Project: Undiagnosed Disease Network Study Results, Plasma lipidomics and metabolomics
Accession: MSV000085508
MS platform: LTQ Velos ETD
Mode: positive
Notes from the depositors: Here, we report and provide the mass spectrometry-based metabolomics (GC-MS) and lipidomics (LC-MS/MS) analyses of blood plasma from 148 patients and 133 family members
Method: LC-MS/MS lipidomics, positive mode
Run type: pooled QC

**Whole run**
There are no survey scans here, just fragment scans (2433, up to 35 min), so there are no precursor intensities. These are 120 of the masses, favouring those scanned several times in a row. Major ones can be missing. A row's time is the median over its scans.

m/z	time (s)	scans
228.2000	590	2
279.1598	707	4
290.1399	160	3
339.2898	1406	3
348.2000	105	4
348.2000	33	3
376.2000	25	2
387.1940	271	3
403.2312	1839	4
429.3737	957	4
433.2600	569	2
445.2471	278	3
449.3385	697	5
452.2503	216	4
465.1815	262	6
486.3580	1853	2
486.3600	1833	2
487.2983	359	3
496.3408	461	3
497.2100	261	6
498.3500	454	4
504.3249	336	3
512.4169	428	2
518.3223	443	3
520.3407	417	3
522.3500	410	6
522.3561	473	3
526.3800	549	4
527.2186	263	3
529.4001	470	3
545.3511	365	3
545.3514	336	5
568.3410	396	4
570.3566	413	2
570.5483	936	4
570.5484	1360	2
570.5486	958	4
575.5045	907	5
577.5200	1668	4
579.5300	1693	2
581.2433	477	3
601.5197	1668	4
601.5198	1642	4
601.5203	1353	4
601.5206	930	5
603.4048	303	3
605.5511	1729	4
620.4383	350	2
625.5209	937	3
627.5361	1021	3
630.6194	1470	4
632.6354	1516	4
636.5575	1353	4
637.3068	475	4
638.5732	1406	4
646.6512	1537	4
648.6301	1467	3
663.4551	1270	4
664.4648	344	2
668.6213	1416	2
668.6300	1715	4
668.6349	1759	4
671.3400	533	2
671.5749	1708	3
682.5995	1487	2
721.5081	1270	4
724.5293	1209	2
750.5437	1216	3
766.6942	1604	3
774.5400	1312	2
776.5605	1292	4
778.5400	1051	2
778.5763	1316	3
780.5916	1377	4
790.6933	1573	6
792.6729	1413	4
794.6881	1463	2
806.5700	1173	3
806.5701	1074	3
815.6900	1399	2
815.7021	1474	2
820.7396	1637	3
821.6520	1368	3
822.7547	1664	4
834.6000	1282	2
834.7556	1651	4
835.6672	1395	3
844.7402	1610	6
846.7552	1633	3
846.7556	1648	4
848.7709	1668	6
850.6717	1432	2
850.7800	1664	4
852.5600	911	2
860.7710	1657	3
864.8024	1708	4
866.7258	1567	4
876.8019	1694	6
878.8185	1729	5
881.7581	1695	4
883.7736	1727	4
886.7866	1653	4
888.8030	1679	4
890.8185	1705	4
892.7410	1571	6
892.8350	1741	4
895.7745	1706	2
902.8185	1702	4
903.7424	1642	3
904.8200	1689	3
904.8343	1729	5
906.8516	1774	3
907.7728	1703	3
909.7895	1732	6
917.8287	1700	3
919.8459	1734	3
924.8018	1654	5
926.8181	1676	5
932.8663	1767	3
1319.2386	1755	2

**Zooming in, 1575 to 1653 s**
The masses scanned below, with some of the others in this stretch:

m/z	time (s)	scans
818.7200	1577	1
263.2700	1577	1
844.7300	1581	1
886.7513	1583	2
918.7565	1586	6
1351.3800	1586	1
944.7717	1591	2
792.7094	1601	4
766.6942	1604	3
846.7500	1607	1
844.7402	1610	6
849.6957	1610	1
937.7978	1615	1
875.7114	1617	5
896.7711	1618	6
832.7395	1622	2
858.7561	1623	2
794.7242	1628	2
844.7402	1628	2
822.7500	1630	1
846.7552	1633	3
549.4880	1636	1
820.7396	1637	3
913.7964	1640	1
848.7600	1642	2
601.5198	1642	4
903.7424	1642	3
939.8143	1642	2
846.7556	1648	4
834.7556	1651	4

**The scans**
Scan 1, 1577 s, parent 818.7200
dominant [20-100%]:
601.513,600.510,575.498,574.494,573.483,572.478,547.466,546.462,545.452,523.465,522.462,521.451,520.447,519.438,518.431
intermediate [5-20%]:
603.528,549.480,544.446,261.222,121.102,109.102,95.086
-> Low-mass fragments fit 121.102 C9H13+, 109.102 C8H13+, 95.086 C7H11+.

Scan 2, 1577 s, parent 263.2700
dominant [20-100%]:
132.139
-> Tentative composition C14H35N2O2+. Estimated probability 0.74.
Assigned peaks: m/z 132.139 C7H18NO+ (loss of C7H17NO)

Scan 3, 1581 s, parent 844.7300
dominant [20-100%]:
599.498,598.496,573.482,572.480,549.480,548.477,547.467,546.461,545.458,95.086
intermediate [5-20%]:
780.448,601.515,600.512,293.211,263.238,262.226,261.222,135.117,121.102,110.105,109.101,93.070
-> Tentative composition C53H96NO6+. The selected precursor is its M+2 isotope peak.

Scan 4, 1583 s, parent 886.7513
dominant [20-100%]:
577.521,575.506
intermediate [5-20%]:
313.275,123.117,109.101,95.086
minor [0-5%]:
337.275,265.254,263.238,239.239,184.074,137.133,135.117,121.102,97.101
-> Likely formula C55H96O7 ([M+NH4]+, ion C55H100NO7+). Estimated probability 0.89. Class: Glycerolipids.
Assigned peaks: m/z 95.086 C7H11+ | m/z 109.101 C8H13+ | m/z 121.102 C9H13+ | m/z 123.117 C9H15+ | m/z 135.117 C10H15+ | m/z 263.238 C18H31O+ | m/z 313.275 C19H37O3+ | m/z 575.506 C37H67O4+ | m/z 577.521 C37H69O4+

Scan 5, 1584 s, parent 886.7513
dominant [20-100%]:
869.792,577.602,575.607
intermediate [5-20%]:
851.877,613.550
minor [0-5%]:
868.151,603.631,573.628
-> Tentative composition C55H100NO7+. A better scan would help confirm this.

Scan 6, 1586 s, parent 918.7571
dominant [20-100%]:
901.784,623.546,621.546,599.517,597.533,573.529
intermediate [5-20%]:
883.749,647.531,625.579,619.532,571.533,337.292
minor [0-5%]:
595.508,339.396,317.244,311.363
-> Tentative composition C59H100NO6+. Estimated probability 0.81. Class: Glycerolipids.
Assigned peaks: m/z 571.533 C35H71O5+ | m/z 573.529 C41H67N+• | m/z 619.532 C39H71O5+ | m/z 621.546 C39H73O5+ | m/z 623.546 C45H69N+• | m/z 625.579 C39H77O5+ | m/z 647.531 C43H69NO3+•

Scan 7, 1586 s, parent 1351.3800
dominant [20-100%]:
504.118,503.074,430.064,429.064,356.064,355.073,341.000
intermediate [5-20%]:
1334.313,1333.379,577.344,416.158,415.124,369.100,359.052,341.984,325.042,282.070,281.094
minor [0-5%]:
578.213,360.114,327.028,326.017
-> Reads as siloxane background ion. A better scan would help confirm this. Estimated probability 0.93.

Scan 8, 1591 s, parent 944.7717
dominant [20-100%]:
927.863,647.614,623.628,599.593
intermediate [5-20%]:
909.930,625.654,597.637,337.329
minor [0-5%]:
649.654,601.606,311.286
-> Tentative composition C61H102NO6+. A better scan would help confirm this.

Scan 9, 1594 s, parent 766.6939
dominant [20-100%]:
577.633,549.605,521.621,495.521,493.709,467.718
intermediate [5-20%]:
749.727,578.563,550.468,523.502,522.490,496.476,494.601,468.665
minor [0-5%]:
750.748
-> Tentative composition C47H92NO6+. A better scan would help confirm this.

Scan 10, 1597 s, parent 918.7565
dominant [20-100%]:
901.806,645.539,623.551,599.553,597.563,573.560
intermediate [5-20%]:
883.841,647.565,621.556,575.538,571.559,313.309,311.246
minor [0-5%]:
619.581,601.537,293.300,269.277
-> Composition C59H100NO6+; not identified further.

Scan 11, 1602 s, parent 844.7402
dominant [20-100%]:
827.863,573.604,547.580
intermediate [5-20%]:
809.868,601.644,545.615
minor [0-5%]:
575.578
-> Tentative composition C53H98NO6+.

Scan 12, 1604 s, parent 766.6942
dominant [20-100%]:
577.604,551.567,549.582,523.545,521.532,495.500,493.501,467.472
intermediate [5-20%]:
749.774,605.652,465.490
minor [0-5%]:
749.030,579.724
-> Tentative composition C47H92NO6+. A better scan would help confirm this. Estimated probability 0.72.
Assigned peaks: m/z 493.501 C33H65O2+ | m/z 521.532 C35H69O2+ | m/z 523.545 C35H71O2+

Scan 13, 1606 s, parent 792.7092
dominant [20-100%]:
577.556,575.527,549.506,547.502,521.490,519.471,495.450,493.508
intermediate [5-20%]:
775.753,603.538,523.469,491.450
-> Composition C49H94NO6+; not identified further.

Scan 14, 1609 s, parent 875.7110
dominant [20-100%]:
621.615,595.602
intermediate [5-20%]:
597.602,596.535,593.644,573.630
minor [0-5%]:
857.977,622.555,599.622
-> Tentative composition C55H96NaO6+.
Assigned peaks: m/z 595.602 C39H79O3+

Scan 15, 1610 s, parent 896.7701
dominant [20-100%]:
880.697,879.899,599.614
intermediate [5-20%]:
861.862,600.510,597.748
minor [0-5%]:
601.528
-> Composition C57H102NO6+; not identified further. A better scan would help confirm this. Some main peaks are unassigned, so the spectrum may be mixed.

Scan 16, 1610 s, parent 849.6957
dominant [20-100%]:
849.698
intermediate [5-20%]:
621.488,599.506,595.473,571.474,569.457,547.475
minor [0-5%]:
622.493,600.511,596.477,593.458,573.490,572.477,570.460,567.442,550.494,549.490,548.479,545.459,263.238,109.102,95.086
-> Tentative composition C53H94NaO6+.
Assigned peaks: m/z 95.086 C7H11+ | m/z 109.102 C8H13+ | m/z 263.238 C18H31O+ | m/z 545.459 C35H61O4+ | m/z 547.475 C35H63O4+ | m/z 549.490 C35H65O4+ | m/z 573.490 C37H65O4+ | m/z 593.458 C37H62NaO4+ | m/z 599.506 C39H67O4+ | m/z 621.488 C39H66NaO4+ | m/z 849.698 C53H94NaO6+ precursor

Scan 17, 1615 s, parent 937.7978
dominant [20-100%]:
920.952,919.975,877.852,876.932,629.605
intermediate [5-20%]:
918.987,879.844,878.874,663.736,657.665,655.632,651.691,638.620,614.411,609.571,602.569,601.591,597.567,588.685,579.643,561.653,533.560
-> Tentative composition C59H105N2O6+. This ion alone may not settle the call.

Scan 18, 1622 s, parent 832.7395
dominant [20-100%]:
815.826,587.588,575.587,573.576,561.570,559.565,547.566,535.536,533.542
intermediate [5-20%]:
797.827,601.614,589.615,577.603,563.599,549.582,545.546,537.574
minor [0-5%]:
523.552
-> Tentative composition C52H98NO6+.

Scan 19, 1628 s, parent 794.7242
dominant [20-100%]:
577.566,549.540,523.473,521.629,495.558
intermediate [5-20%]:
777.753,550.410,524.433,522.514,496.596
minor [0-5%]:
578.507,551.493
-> Tentative composition C49H96NO6+.

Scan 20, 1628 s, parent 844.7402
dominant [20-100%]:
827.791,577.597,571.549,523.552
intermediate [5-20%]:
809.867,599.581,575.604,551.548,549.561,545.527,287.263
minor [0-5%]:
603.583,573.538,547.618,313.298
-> Composition C53H98NO6+; not identified further. A better scan would help confirm this.

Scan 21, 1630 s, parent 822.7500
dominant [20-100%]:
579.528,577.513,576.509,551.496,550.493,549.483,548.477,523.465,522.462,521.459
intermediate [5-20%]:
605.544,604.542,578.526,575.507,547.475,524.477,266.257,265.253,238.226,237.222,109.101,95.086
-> Tentative composition C51H98NO6+. The selected precursor is its M+2 isotope peak.

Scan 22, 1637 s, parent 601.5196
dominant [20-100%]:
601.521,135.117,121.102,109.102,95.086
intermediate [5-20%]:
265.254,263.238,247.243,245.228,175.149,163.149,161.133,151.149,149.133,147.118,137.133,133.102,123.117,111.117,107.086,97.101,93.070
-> Tentative composition C39H69O4+. Estimated probability 0.85.
Assigned peaks: m/z 93.070 C7H9+ | m/z 95.086 C7H11+ | m/z 97.101 C7H13+ | m/z 107.086 C8H11+ | m/z 109.102 C8H13+ | m/z 111.117 C8H15+ | m/z 121.102 C9H13+ | m/z 123.117 C9H15+ | m/z 133.102 C10H13+ | m/z 135.117 C10H15+ | m/z 137.133 C10H17+ | m/z 147.118 C11H15+ | m/z 149.133 C11H17+ | m/z 151.149 C11H19+ | m/z 161.133 C12H17+ | m/z 163.149 C12H19+ | m/z 175.149 C13H19+ | m/z 245.228 C18H29+ | m/z 247.243 C18H31+ | m/z 263.238 C18H31O+ | m/z 265.254 C18H33O+ | m/z 601.521 C39H69O4+ precursor

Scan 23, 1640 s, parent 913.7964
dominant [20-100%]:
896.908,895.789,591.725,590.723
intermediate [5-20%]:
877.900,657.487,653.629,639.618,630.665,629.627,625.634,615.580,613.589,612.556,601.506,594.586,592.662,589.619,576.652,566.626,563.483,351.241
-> Tentative composition C57H105N2O6+. This ion alone may not settle the call.

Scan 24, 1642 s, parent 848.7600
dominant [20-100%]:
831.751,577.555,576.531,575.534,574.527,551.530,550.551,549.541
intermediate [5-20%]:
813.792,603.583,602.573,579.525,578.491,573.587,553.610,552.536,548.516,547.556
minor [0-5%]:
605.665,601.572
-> Tentative composition C53H100NO6+. The selected precursor is its M+2 isotope peak.

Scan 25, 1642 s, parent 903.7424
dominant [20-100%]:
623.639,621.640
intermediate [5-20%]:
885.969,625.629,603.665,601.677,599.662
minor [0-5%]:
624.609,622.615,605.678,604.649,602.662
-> Composition C57H100NaO6+; not identified further. A better scan would help confirm this.

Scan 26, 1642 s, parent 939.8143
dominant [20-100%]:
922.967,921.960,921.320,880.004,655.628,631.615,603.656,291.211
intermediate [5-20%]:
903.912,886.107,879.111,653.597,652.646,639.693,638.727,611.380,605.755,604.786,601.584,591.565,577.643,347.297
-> Tentative composition C59H107N2O6+. This ion alone may not settle the call.

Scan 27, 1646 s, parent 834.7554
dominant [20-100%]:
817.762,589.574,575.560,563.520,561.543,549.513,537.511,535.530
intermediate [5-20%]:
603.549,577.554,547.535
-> Composition C52H100NO6+; not identified further. A better scan would help confirm this.

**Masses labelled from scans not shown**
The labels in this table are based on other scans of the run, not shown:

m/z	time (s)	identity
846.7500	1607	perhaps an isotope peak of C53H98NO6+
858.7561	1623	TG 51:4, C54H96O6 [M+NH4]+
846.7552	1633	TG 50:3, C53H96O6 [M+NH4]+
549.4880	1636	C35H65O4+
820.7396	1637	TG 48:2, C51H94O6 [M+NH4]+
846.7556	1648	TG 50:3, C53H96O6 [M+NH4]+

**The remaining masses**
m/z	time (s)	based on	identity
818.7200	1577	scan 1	no label
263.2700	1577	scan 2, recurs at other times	tentatively C14H35N2O2+ (perhaps background, or a peak's tail)
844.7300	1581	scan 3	perhaps an isotope peak of C53H96NO6+
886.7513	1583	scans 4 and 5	probably C55H96O7 [M+NH4]+
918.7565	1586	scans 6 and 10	tentatively C59H100NO6+
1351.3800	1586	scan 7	probably a siloxane background ion
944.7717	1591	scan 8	tentatively C61H102NO6+
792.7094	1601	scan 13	probably C49H94NO6+
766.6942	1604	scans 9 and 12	tentatively C47H92NO6+
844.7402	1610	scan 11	tentatively C53H98NO6+
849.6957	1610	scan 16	tentatively C53H94NaO6+
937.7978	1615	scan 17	tentatively C59H105N2O6+
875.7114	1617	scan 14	tentatively C55H96NaO6+
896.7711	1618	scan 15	probably C57H102NO6+ (the spectrum may be mixed)
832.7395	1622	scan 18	tentatively C52H98NO6+
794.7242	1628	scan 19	tentatively C49H96NO6+
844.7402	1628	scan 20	probably C53H98NO6+
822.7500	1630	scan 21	perhaps an isotope peak of C51H98NO6+
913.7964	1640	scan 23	tentatively C57H105N2O6+
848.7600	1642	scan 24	perhaps an isotope peak of C53H100NO6+
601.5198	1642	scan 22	tentatively C39H69O4+
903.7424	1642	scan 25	probably C57H100NaO6+
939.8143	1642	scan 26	tentatively C59H107N2O6+
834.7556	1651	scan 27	probably C52H100NO6+